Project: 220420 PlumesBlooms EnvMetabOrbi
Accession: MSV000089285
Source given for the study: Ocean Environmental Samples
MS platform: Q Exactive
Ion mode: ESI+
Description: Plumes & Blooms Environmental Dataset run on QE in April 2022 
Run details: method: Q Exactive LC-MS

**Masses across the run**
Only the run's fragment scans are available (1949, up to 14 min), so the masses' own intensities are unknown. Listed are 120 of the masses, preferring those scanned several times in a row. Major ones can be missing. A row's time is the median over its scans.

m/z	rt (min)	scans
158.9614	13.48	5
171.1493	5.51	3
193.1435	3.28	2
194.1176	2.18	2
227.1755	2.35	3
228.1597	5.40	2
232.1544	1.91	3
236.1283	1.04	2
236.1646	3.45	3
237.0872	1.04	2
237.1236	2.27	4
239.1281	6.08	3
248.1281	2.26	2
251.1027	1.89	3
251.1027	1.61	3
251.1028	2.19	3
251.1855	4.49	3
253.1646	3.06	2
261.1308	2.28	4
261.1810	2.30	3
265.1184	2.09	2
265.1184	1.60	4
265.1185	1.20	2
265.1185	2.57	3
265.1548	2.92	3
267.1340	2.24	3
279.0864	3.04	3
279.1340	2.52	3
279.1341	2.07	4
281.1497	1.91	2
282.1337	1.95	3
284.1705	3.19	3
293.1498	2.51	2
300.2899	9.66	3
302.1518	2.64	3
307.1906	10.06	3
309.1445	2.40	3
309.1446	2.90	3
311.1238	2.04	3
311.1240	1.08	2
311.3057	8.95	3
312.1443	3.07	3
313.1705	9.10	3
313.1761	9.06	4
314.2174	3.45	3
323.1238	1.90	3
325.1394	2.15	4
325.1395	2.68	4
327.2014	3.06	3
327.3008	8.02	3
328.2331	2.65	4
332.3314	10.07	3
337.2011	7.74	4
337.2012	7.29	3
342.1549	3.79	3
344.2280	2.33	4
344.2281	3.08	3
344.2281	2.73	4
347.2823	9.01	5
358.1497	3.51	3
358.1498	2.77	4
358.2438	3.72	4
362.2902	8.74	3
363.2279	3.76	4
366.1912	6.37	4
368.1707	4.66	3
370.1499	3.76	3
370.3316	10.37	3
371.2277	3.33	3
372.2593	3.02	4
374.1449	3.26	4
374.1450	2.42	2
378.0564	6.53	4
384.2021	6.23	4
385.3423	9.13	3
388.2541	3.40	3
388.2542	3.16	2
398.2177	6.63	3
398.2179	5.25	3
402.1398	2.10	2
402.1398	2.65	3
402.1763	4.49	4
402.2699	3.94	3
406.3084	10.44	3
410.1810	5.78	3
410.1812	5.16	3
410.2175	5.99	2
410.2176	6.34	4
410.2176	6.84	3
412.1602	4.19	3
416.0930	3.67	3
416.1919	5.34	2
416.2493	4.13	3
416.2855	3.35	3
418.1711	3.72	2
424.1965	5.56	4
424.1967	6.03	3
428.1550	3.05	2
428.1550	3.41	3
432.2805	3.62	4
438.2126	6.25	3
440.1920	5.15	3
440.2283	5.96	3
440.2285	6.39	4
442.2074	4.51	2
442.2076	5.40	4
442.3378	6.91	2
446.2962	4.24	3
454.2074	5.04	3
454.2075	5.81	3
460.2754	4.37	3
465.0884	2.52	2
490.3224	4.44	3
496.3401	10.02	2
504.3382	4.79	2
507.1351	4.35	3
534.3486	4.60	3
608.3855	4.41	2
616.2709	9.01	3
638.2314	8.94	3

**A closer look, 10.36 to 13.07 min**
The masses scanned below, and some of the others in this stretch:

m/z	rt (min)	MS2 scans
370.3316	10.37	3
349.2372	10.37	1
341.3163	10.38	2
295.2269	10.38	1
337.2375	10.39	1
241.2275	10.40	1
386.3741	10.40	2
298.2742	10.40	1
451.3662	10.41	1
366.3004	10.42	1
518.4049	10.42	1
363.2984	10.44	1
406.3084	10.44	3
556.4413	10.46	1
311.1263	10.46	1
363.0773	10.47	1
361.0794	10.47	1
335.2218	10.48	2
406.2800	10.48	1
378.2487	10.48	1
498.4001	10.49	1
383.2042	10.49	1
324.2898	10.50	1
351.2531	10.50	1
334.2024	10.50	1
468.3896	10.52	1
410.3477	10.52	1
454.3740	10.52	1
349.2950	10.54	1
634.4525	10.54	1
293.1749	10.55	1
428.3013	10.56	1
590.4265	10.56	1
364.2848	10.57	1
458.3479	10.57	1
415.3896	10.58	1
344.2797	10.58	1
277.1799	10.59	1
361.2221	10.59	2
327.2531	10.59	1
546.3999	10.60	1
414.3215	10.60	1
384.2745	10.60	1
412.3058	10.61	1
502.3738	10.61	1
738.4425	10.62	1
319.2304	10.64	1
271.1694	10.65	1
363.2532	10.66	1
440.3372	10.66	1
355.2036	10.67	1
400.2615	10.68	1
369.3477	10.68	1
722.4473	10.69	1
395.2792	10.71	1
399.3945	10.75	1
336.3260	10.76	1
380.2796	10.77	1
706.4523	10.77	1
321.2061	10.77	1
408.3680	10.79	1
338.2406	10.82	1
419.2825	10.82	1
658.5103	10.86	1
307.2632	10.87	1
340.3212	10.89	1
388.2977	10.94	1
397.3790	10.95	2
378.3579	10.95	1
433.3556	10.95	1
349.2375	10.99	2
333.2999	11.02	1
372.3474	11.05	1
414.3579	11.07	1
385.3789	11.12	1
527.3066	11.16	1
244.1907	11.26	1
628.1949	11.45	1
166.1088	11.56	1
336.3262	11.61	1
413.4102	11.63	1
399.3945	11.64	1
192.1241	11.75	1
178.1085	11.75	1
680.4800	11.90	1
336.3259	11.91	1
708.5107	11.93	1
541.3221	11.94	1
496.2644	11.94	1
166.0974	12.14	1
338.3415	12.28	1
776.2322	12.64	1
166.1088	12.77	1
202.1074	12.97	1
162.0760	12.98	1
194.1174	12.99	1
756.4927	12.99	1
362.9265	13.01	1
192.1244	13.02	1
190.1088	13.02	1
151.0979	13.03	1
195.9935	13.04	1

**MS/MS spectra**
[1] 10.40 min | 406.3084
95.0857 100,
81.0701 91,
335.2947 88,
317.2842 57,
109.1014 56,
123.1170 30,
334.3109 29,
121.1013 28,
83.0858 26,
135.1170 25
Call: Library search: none. Formula candidates: C21H45NO4P+, score 0.49. Fragments with one fitting formula: 135.1170 C10H15+, 123.1170 C9H15+, 121.1013 C9H13+, 109.1014 C8H13+, 95.0857 C7H11+, 83.0858 C6H11+, 81.0701 C6H9+.

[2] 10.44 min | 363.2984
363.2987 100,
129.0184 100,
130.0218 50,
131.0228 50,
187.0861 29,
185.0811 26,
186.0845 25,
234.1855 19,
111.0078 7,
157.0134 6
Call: Composition C20H40N2NaO2+; not identified further. This ion alone may not settle the call.

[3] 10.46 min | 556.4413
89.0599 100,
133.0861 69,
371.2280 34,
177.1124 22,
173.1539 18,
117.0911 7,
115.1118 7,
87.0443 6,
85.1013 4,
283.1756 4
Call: Likely Octaethylene glycol monododecyl ether, CCCCCCCCCCCCOCCOCCOCCOCCOCCOCCOCCOCCO or a close isomer (C28H58O9, [M+NH4]+). (p = 0.73). Class: Organooxygen compounds.
Fragment ions:
85.1013 C6H13+
87.0443 C4H7O2+
89.0599 C4H9O2+
115.1118 C7H15O+
117.0911 C6H13O2+
133.0861 C6H13O3+
173.1539 C10H21O2+
177.1124 C8H17O4+
283.1756 C12H27O7+
371.2280 C16H35O9+

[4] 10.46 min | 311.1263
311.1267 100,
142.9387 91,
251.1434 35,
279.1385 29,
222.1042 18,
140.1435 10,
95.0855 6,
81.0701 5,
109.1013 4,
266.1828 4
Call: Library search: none. No confident formula. Fragments with one fitting formula: 140.1435 C9H18N+, 95.0855 C7H11+, 81.0701 C6H9+.

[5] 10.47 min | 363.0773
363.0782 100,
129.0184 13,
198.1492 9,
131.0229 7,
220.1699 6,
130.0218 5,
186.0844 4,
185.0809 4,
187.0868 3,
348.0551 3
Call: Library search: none. No confident formula. Fragments with one fitting formula: 129.0184 C5H5O4+.

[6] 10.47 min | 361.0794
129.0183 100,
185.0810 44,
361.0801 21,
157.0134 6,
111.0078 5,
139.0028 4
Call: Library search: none. Formula candidates: C13H18N2O8P+, score 0.48; C18H14N2NaO5+, score 0.19. Fragments with one fitting formula: 157.0134 C6H5O5+, 129.0183 C5H5O4+, 111.0078 C5H3O3+.

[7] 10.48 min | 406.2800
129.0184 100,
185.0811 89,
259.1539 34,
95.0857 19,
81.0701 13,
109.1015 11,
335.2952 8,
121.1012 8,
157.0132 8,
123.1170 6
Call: Ion C20H40NO7+, likely [M+NH4]+ of C20H36O7; structure open. (p = 0.93). Class: Carboxylic acids and derivatives.
Chance of each structure for C20H36O7 [M+NH4]+:
CCCCCCOC(=O)C(O)(CC(=O)OCCCC)CC(=O)OCCCC 0.28
CCCCCCOC(=O)CC(O)(CC(=O)OCCCC)C(=O)OCCCC (in silico) 0.15
tributyl 2-ethoxypropane-1,2,3-tricarboxylate, CCCCOC(=O)CC(CC(=O)OCCCC)(OCC)C(=O)OCCCC 0.04
something else 0.53
Fragment ions:
81.0701 C6H9+
95.0857 C7H11+
109.1015 C8H13+
121.1012 C9H13+
123.1170 C9H15+
129.0184 C5H5O4+
157.0132 C6H5O5+
185.0811 C9H13O4+
259.1539 C13H23O5+

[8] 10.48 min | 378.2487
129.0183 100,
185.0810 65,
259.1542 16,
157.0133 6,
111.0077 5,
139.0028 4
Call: Putatively Tributyl citrate (C18H32O7, [M+NH4]+): CCCCOC(=O)CC(O)(CC(=O)OCCCC)C(=O)OCCCC Stereochemistry is not determined.
Fragment ions:
111.0077 C5H3O3+
129.0183 C5H5O4+
157.0133 C6H5O5+
185.0810 C9H13O4+
259.1542 C13H23O5+

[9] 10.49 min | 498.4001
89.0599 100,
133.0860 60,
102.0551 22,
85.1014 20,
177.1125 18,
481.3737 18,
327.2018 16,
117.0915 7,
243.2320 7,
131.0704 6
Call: Composition C25H56NO8+; not identified further. (p = 0.99). Class: Organooxygen compounds.
Fragment ions:
85.1014 C6H13+
89.0599 C4H9O2+
117.0915 C6H13O2+
131.0704 C6H11O3+
133.0860 C6H13O3+
177.1125 C8H17O4+
243.2320 C15H31O2+
327.2018 C14H31O8+
481.3737 C25H53O8+

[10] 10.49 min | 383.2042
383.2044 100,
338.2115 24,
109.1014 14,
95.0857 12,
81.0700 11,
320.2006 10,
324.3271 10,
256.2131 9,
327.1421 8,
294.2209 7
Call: Elutes with scan 8, and the two masses fit one molecule, C18H32O7, as [M+NH4]+ there and [M+Na]+ here. Going by this scan only: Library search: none. No confident formula. Losses from the precursor: C4H8 to 327.1421. Fragments with one fitting formula: 109.1014 C8H13+, 95.0857 C7H11+, 81.0700 C6H9+.

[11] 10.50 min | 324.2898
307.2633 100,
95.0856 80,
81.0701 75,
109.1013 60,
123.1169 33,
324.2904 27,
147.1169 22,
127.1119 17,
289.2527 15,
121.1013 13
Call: Composition C20H38NO2+; not identified further. (p = 1.00).
Fragment ions:
81.0701 C6H9+
95.0856 C7H11+
109.1013 C8H13+
121.1013 C9H13+
123.1169 C9H15+
127.1119 C8H15O+
147.1169 C11H15+
289.2527 C20H33O+
307.2633 C20H35O2+
324.2904 precursor

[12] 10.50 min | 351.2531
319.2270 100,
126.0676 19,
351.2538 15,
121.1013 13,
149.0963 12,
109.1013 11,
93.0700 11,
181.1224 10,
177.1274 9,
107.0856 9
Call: Ion C21H35O4+, likely [M+H]+ of C21H34O4; structure open. (p = 0.72).
Fragment ions:
93.0700 C7H9+
107.0856 C8H11+
109.1013 C8H13+
121.1013 C9H13+
149.0963 C10H13O+
177.1274 C12H17O+
181.1224 C11H17O2+
319.2270 C20H31O3+
351.2538 precursor

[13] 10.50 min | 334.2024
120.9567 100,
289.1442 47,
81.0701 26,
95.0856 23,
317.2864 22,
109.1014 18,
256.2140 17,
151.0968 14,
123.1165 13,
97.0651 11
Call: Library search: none. No confident formula. Losses from the precursor: C2H7N to 289.1442. Fragments with one fitting formula: 151.0968 C6H15O4+, 123.1165 C9H15+, 109.1014 C8H13+, 97.0651 C6H9O+, 95.0856 C7H11+, 81.0701 C6H9+.

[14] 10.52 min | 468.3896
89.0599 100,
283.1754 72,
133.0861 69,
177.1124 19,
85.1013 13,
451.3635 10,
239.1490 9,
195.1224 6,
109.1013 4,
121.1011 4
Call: Ion C24H54NO7+, likely [M+NH4]+ of C24H50O7; structure open. (p = 0.82).
Chance of each structure for C24H50O7 [M+NH4]+:
Hexaethylene glycol monododecyl ether, CCCCCCCCCCCCOCCOCCOCCOCCOCCOCCO 0.22
CCCCCCCCCCC(C)OCCOCCOCCOCCOCCOCCO (in silico) 0.05
something else 0.73
Fragment ions:
85.1013 C6H13+
109.1013 C8H13+
121.1011 C9H13+
195.1224 C8H19O5+
239.1490 C10H23O6+
283.1754 C12H27O7+
451.3635 C24H51O7+

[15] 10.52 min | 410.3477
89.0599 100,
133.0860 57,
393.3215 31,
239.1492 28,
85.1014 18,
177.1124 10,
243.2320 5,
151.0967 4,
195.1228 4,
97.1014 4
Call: [M+NH4]+ of C21H44O6; a weak lead is 2-[2-[2-[2-(2-undecoxyethoxy)ethoxy]ethoxy]ethoxy]ethanol, CCCCCCCCCCCOCCOCCOCCOCCOCCO or something close to it. (p = 0.66). Class: Organooxygen compounds.
Fragment ions:
85.1014 C6H13+
151.0967 C6H15O4+
195.1228 C8H19O5+
239.1492 C10H23O6+
393.3215 C21H45O6+

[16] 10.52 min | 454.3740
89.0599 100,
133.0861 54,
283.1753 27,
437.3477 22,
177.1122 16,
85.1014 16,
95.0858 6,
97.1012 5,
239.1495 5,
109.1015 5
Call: [M+NH4]+ of C23H48O7; a weak lead is CCCCCCCCCCCOCCOCCOCCOCCOCCOCCO or something close to it. (p = 0.65). Class: Organooxygen compounds.
Fragment ions:
85.1014 C6H13+
89.0599 C4H9O2+
95.0858 C7H11+
97.1012 C7H13+
109.1015 C8H13+
133.0861 C6H13O3+
177.1122 C8H17O4+
239.1495 C10H23O6+
283.1753 C12H27O7+
437.3477 C23H49O7+

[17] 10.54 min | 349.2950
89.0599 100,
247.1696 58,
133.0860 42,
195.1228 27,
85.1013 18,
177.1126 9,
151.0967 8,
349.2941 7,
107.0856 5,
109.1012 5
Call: [M+H]+ of C19H40O5; a weak lead is 2-[2-[2-(2-undecoxyethoxy)ethoxy]ethoxy]ethanol, CCCCCCCCCCCOCCOCCOCCOCCO or something close to it. (p = 0.52). Class: Organooxygen compounds.
Fragment ions:
85.1013 C6H13+
107.0856 C8H11+
109.1012 C8H13+
151.0967 C6H15O4+
195.1228 C8H19O5+
349.2941 precursor

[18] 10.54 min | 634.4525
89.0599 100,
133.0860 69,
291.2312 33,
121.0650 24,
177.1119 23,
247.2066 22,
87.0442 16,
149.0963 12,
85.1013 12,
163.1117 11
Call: Tentatively Nonoxynol-9, CCCCCCCCCc1ccc(OCCOCCOCCOCCOCCOCCOCCOCCOCCO)cc1 (C33H60O10, [M+NH4]+). (p = 0.52).
Chance of each structure for C33H60O10 [M+NH4]+:
Nonoxynol-9, CCCCCCCCCc1ccc(OCCOCCOCCOCCOCCOCCOCCOCCOCCO)cc1 0.52
CCCCCCC(C)(C)c1ccc(OCCOCCOCCOCCOCCOCCOCCOCCOCCO)cc1 0.08
CCC(C)CC(C)(CC)c1ccc(OCCOCCOCCOCCOCCOCCOCCOCCOCCO)cc1 0.06
CCC(C)CCC(CC)c1ccc(OCCOCCOCCOCCOCCOCCOCCOCCOCCO)cc1 0.06
something else 0.28
Fragment ions:
85.1013 C6H13+
87.0442 C4H7O2+
89.0599 C4H9O2+
121.0650 C8H9O+
133.0860 C6H13O3+
149.0963 C10H13O+
163.1117 C11H15O+
177.1119 C8H17O4+
247.2066 C17H27O+
291.2312 C19H31O2+

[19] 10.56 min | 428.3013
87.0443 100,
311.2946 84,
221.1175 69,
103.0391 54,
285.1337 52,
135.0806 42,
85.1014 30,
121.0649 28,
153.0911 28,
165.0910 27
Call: Ion C23H42NO6+, likely [M+NH4]+ of C23H38O6; structure open. (p = 0.84).
Fragment ions:
85.1014 C6H13+
87.0443 C4H7O2+
103.0391 C4H7O3+
121.0649 C8H9O+
135.0806 C9H11O+
153.0911 C9H13O2+
165.0910 C10H13O2+
221.1175 C13H17O3+
285.1337 C14H21O6+
311.2946 C20H39O2+

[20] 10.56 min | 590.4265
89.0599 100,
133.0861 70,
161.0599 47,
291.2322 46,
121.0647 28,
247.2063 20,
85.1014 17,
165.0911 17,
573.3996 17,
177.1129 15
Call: [M+NH4]+ of C31H56O9; a weak lead is CCCCCCCCCc1ccc(OCCOCCOCCOCCOCCOCCOCCOCCO)cc1 or something close to it. (p = 0.52). Class: Phenol ethers.
Chance of each structure for C31H56O9 [M+NH4]+:
CCCCCCCCCc1ccc(OCCOCCOCCOCCOCCOCCOCCOCCO)cc1 0.30
CCCCCCC(C)(C)c1ccc(OCCOCCOCCOCCOCCOCCOCCOCCO)cc1 0.20
something else 0.50
Fragment ions:
85.1014 C6H13+
121.0647 C8H9O+
161.0599 C10H9O2+
165.0911 C10H13O2+
247.2063 C17H27O+
291.2322 C19H31O2+
573.3996 C31H57O9+

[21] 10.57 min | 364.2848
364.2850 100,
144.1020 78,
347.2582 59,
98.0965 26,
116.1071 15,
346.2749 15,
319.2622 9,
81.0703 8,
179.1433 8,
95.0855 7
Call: Composition C22H38NO3+; not identified further. (p = 0.97).
Fragment ions:
81.0703 C6H9+
95.0855 C7H11+
98.0965 C6H12N+
116.1071 C6H14NO+
144.1020 C7H14NO2+
179.1433 C12H19O+
346.2749 C22H36NO2+
347.2582 C22H35O3+
364.2850 precursor

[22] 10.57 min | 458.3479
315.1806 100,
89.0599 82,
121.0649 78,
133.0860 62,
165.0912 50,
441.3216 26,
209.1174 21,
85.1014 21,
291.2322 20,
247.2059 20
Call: Ion C25H48NO6+, likely [M+NH4]+ of C25H44O6; structure open. (p = 1.00).
Chance of each structure for C25H44O6 [M+NH4]+:
CCCCCCC(C)(C)c1ccc(OCCOCCOCCOCCOCCO)cc1 0.28
CCCCCCCCCc1ccc(OCCOCCOCCOCCOCCO)cc1 0.14
something else 0.58
Fragment ions:
85.1014 C6H13+
121.0649 C8H9O+
165.0912 C10H13O2+
209.1174 C12H17O3+
247.2059 C17H27O+
315.1806 C16H27O6+
441.3216 C25H45O6+

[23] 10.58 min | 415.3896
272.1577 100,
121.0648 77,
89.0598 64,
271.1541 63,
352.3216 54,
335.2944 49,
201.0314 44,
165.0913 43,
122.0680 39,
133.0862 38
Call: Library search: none. No confident formula. Fragments with one fitting formula: 165.0913 C10H13O2+, 133.0862 C6H13O3+, 121.0648 C8H9O+, 89.0598 C4H9O2+.

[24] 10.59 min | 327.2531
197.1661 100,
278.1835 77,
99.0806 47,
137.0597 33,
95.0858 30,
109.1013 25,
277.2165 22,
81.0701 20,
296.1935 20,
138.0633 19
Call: Composition C19H35O4+; not identified further. This scan alone may not settle the call.

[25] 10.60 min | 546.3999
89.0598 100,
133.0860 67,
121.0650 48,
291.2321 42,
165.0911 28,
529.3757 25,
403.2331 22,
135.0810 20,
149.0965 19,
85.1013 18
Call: Composition C29H56NO8+; not identified further. (p = 1.00). Class: Benzene and substituted derivatives.
Fragment ions:
85.1013 C6H13+
121.0650 C8H9O+
135.0810 C9H11O+
149.0965 C10H13O+
165.0911 C10H13O2+
291.2321 C19H31O2+
403.2331 C20H35O8+

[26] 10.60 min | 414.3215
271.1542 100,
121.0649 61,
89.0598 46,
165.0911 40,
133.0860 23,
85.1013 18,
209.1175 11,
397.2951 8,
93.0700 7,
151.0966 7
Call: Ion C23H44NO5+, likely [M+NH4]+ of C23H40O5; structure open. (p = 1.00).
Fragment ions:
85.1013 C6H13+
93.0700 C7H9+
121.0649 C8H9O+
151.0966 C6H15O4+
165.0911 C10H13O2+
209.1175 C12H17O3+
271.1542 C14H23O5+
397.2951 C23H41O5+

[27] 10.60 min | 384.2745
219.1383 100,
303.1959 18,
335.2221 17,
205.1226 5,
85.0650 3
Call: Ion C21H38NO5+, likely [M+NH4]+ of C21H34O5; structure open. Some main peaks are unassigned, so the spectrum may be mixed.

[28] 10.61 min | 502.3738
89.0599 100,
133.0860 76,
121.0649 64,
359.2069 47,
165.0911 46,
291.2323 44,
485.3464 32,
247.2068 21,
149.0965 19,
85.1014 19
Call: Ion C27H52NO7+, likely [M+NH4]+ of C27H48O7; structure open. (p = 0.99).
Chance of each structure for C27H48O7 [M+NH4]+:
CCCCCCC(C)(C)c1ccc(OCCOCCOCCOCCOCCOCCO)cc1 0.21
CCCCCCCCCc1ccc(OCCOCCOCCOCCOCCOCCO)cc1 0.14
something else 0.65
Fragment ions:
85.1014 C6H13+
121.0649 C8H9O+
149.0965 C10H13O+
165.0911 C10H13O2+
247.2068 C17H27O+
359.2069 C18H31O7+
485.3464 C27H49O7+

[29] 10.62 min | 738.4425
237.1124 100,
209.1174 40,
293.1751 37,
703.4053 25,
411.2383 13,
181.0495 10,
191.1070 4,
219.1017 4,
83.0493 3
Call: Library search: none. Formula candidates: C39H64NO12+, score 0.70. Assuming C39H64NO12+: peaks explained: 703.4053 C39H59O11+, 411.2383 C22H35O7+, 293.1751 C17H25O4+, 237.1124 C13H17O4+, 209.1174 C12H17O3+, 191.1070 C12H15O2+, 181.0495 C9H9O4+. Losses from the precursor: H2O + NH3 to 703.4053.

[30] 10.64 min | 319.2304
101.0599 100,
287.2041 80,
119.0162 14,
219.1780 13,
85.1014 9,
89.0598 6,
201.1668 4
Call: Ion C17H35O3S+, likely [M+H]+ of C17H34O3S; structure open. (p = 0.99). Class: Fatty Acyls.
Chance of each structure for C17H34O3S [M+H]+:
methyl 3-dodecylsulfinylbutanoate, CCCCCCCCCCCCS(=O)C(C)CC(=O)OC 0.18
methyl 3-dodecylsulfinyl-2-methylpropanoate, CCCCCCCCCCCCS(=O)CC(C)C(=O)OC 0.13
something else 0.69
Fragment ions:
85.1014 C6H13+
101.0599 C5H9O2+
119.0162 C4H7O2S+
219.1780 C12H27OS+
287.2041 C16H31O2S+

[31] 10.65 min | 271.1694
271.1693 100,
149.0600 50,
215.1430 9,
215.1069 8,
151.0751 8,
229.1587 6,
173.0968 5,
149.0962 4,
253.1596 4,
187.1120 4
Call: Composition C18H23O2+; not identified further. (p = 1.00).
Fragment ions:
149.0600 C9H9O2+
149.0962 C10H13O+
151.0751 C9H11O2+
173.0968 C12H13O+
187.1120 C13H15O+
215.1069 C14H15O2+
215.1430 C15H19O+
229.1587 C16H21O+
253.1596 C18H21O+
271.1693 precursor

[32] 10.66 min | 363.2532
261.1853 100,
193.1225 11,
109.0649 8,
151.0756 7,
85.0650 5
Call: Composition C22H35O4+; not identified further. (p = 1.00).
Fragment ions:
85.0650 C5H9O+
109.0649 C7H9O+
151.0756 C9H11O2+
193.1225 C12H17O2+
261.1853 C17H25O2+

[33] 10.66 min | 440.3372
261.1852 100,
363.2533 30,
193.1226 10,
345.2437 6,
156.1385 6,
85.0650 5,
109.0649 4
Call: Ion C25H46NO5+, likely [M+NH4]+ of C25H42O5; structure open. Some main peaks are unassigned, so the spectrum may be mixed.

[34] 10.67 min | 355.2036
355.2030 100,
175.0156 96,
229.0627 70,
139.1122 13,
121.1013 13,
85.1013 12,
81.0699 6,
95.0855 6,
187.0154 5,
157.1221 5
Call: Ion C19H32O4P+, likely [M+H]+ of C19H31O4P; structure open. (p = 0.90). Class: Organic phosphoric acids and derivatives.
Fragment ions:
81.0699 C6H9+
85.1013 C6H13+
95.0855 C7H11+
121.1013 C9H13+
139.1122 C9H15O+
175.0156 C6H8O4P+
187.0154 C7H8O4P+
229.0627 C10H14O4P+
355.2030 precursor

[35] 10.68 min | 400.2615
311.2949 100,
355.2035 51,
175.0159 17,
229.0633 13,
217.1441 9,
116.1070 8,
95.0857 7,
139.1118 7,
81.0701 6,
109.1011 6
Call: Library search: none. Formula candidates: C21H39NO4P+, score 0.81. Assuming C21H39NO4P+: peaks explained: 355.2035 C19H32O4P+, 229.0633 C10H14O4P+, 175.0159 C6H8O4P+, 139.1118 C9H15O+, 116.1070 C6H14NO+, 109.1011 C8H13+, 95.0857 C7H11+, 81.0701 C6H9+. Losses from the precursor: C2H7N to 355.2035.

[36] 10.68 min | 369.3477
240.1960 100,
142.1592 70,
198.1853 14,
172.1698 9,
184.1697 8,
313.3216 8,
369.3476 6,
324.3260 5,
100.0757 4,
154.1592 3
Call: Ion C22H45N2O2+, likely [M+H]+ of C22H44N2O2; structure open. (p = 0.81).
Fragment ions:
142.1592 C9H20N+
172.1698 C10H22NO+
184.1697 C11H22NO+
198.1853 C12H24NO+
240.1960 C14H26NO2+
313.3216 C19H41N2O+
324.3260 C21H42NO+
369.3476 precursor

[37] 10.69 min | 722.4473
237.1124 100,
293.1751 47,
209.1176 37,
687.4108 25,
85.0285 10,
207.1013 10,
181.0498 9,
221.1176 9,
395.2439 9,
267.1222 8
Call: Tentative composition C39H64NO11+. (p = 0.55).
Fragment ions:
85.0285 C4H5O2+
181.0498 C9H9O4+
207.1013 C12H15O3+
209.1176 C12H17O3+
221.1176 C13H17O3+
237.1124 C13H17O4+
267.1222 C14H19O5+
293.1751 C17H25O4+
395.2439 C22H35O6+
687.4108 C39H59O10+

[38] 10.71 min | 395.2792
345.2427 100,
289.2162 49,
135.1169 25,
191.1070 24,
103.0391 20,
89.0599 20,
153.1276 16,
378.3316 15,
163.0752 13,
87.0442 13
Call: Composition C23H39O5+; not identified further. (p = 0.92).
Fragment ions:
87.0442 C4H7O2+
103.0391 C4H7O3+
135.1169 C10H15+
153.1276 C10H17O+
163.0752 C10H11O2+
191.1070 C12H15O2+
289.2162 C19H29O2+
345.2427 C22H33O3+

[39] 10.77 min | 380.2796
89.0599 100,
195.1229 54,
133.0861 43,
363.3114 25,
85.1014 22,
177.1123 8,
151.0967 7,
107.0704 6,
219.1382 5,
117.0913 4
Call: Ion C22H38NO4+, likely [M+NH4]+ of C22H34O4; structure open. (p = 0.97).
Fragment ions:
85.1014 C6H13+
107.0704 C4H11O3+
117.0913 C6H13O2+
151.0967 C6H15O4+
219.1382 C14H19O2+

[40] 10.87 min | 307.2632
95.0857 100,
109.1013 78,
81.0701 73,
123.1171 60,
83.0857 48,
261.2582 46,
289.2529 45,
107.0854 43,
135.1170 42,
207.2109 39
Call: Ion C20H35O2+, likely [M+H]+ of C20H34O2; structure open. (p = 0.79).
Fragment ions:
81.0701 C6H9+
83.0857 C6H11+
95.0857 C7H11+
107.0854 C8H11+
109.1013 C8H13+
123.1171 C9H15+
135.1170 C10H15+
207.2109 C15H27+
261.2582 C19H33+
289.2529 C20H33O+

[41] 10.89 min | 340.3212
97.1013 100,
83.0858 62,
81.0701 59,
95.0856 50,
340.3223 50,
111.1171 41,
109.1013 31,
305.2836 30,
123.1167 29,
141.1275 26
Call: Composition C21H42NO2+; not identified further. (p = 0.99).
Fragment ions:
81.0701 C6H9+
83.0858 C6H11+
95.0856 C7H11+
97.1013 C7H13+
109.1013 C8H13+
111.1171 C8H15+
123.1167 C9H15+
141.1275 C9H17O+
305.2836 C21H37O+
340.3223 precursor

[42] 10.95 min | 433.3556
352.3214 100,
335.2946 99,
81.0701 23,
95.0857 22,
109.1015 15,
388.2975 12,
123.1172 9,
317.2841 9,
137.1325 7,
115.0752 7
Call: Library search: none. No confident formula. Losses from the precursor: C2H7N to 388.2975. Fragments with one fitting formula: 137.1325 C10H17+, 123.1172 C9H15+, 115.0752 C6H11O2+, 109.1015 C8H13+, 95.0857 C7H11+, 81.0701 C6H9+.

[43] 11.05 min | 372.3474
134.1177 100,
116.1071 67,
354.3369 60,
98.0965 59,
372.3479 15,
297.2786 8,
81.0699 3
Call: Ion C22H46NO3+, likely [M+H]+ of C22H45NO3; structure open. (p = 0.99). Class: Fatty Acyls.
Chance of each structure for C22H45NO3 [M+H]+:
N,N-bis(2-hydroxypropyl)hexadecanamide, CCCCCCCCCCCCCCCC(=O)N(CC(C)O)CC(C)O 0.47
something else 0.53
Fragment ions:
98.0965 C6H12N+
116.1071 C6H14NO+
134.1177 C6H16NO2+
297.2786 C19H37O2+
354.3369 C22H44NO2+
372.3479 precursor

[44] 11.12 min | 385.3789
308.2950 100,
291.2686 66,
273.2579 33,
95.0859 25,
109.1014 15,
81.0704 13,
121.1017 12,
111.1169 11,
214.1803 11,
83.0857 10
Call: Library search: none. Formula candidates: C23H49N2O2+, score 0.55. If right, neutral C23H48N2O2, [M+H]+. Assuming C23H49N2O2+: assigned product ions: 308.2950 C20H38NO+, 214.1803 C12H24NO2+, 121.1017 C9H13+, 111.1169 C8H15+, 109.1014 C8H13+, 95.0859 C7H11+, 83.0857 C6H11+, 81.0704 C6H9+.

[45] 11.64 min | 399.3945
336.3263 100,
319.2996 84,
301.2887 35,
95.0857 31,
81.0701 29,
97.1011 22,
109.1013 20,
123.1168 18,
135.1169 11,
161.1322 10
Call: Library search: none. Formula candidates: C24H51N2O2+, score 0.49. Fragments with one fitting formula: 161.1322 C12H17+, 135.1169 C10H15+, 123.1168 C9H15+, 109.1013 C8H13+, 97.1011 C7H13+, 95.0857 C7H11+, 81.0701 C6H9+.

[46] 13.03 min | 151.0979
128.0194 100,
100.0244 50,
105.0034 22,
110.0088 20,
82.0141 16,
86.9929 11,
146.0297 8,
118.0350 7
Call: Composition C7H11N4+; not identified further. This scan alone may not settle the call. Some main peaks are unassigned, so the spectrum may be mixed.

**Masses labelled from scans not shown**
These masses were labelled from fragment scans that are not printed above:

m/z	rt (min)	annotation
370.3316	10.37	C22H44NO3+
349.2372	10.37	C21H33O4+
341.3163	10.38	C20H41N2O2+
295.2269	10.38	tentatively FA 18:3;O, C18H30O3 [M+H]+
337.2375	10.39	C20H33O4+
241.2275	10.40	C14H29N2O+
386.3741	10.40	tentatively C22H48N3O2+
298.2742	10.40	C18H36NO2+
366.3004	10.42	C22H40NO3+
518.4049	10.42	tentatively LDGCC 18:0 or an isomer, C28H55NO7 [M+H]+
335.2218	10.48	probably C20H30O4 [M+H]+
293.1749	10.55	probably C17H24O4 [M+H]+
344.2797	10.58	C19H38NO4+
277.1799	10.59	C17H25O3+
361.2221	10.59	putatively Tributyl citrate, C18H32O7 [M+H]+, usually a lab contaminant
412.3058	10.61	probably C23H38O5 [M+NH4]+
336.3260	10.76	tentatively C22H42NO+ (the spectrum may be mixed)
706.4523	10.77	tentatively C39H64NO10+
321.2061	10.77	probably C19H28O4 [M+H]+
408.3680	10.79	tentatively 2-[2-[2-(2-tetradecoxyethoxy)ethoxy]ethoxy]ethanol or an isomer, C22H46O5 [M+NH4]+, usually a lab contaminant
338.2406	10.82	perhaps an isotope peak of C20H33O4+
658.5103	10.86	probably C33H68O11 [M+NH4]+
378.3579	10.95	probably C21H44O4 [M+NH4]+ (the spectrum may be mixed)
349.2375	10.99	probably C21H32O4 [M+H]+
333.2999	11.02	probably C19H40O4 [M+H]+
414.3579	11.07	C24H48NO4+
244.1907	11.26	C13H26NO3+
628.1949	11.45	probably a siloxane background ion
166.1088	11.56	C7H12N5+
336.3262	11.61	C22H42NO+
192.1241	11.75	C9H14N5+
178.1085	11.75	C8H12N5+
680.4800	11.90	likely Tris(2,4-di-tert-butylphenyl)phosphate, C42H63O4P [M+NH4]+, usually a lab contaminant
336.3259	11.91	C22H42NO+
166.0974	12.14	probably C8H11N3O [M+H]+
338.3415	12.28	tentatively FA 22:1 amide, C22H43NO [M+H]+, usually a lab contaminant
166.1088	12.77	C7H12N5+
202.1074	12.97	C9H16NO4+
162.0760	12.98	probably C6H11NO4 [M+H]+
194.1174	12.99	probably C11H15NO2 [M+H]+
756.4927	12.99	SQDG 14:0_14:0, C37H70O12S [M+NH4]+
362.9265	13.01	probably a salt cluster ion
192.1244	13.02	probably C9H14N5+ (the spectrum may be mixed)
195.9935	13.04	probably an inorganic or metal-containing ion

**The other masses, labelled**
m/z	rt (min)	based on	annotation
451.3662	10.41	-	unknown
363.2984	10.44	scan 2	probably C20H40N2NaO2+
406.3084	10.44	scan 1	unknown
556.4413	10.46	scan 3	likely Octaethylene glycol monododecyl ether or an isomer, C28H58O9 [M+NH4]+, usually a lab contaminant
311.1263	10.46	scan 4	unknown
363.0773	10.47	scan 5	unknown
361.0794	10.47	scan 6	unknown
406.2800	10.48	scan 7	probably C20H36O7 [M+NH4]+
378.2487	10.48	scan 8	putatively Tributyl citrate, C18H32O7 [M+NH4]+, usually a lab contaminant
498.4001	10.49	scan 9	C25H56NO8+
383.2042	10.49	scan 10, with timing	probably [M+Na]+ of the molecule that gives 378.2487 (putatively Tributyl citrate), usually a lab contaminant
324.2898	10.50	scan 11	C20H38NO2+
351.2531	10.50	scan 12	probably C21H34O4 [M+H]+
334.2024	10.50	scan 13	unknown
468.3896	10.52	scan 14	probably C24H50O7 [M+NH4]+
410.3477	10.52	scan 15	tentatively 2-[2-[2-[2-(2-undecoxyethoxy)ethoxy]ethoxy]ethoxy]ethanol or an isomer, C21H44O6 [M+NH4]+, usually a lab contaminant
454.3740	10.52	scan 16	tentatively CCCCCCCCCCCOCCOCCOCCOCCOCCOCCO or an isomer, C23H48O7 [M+NH4]+, usually a lab contaminant
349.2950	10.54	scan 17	tentatively 2-[2-[2-(2-undecoxyethoxy)ethoxy]ethoxy]ethanol or an isomer, C19H40O5 [M+H]+, usually a lab contaminant
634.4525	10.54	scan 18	tentatively Nonoxynol-9, C33H60O10 [M+NH4]+, usually a lab contaminant
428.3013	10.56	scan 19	probably C23H38O6 [M+NH4]+
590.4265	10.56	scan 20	tentatively CCCCCCCCCc1ccc(OCCOCCOCCOCCOCCOCCOCCOCCO)cc1 or an isomer, C31H56O9 [M+NH4]+, usually a lab contaminant
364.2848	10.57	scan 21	C22H38NO3+
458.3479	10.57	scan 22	probably C25H44O6 [M+NH4]+, in a PEG-type series, so probably a contaminant
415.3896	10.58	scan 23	unknown
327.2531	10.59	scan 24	probably C19H35O4+
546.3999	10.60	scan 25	C29H56NO8+, in a PEG-type series, so probably a contaminant
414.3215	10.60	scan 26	probably C23H40O5 [M+NH4]+, in a PEG-type series, so probably a contaminant
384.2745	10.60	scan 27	probably C21H34O5 [M+NH4]+ (the spectrum may be mixed)
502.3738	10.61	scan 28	probably C27H48O7 [M+NH4]+, in a PEG-type series, so probably a contaminant
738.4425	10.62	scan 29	unknown
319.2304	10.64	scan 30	probably C17H34O3S [M+H]+
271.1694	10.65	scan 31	C18H23O2+
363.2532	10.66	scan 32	C22H35O4+
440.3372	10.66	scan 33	probably C25H42O5 [M+NH4]+ (the spectrum may be mixed)
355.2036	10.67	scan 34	probably C19H31O4P [M+H]+
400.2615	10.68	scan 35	unknown
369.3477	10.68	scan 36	probably C22H44N2O2 [M+H]+
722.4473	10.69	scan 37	tentatively C39H64NO11+
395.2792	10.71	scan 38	C23H39O5+
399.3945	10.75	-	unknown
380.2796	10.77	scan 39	probably C22H34O4 [M+NH4]+
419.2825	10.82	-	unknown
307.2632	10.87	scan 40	probably C20H34O2 [M+H]+
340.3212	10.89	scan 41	C21H42NO2+
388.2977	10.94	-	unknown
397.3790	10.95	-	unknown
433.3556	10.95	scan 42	unknown
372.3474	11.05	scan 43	probably C22H45NO3 [M+H]+
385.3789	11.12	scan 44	unknown
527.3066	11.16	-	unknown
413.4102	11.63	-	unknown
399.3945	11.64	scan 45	unknown
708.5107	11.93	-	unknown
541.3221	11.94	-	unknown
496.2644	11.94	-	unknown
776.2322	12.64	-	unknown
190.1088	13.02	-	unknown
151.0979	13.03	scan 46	probably C7H11N4+ (the spectrum may be mixed)

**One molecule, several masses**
- At 10.48 min, 2 masses probably come from one molecule, putatively Tributyl citrate (C18H32O7), usually a lab contaminant: 378.2487 [M+NH4]+ and 383.2042 [M+Na]+.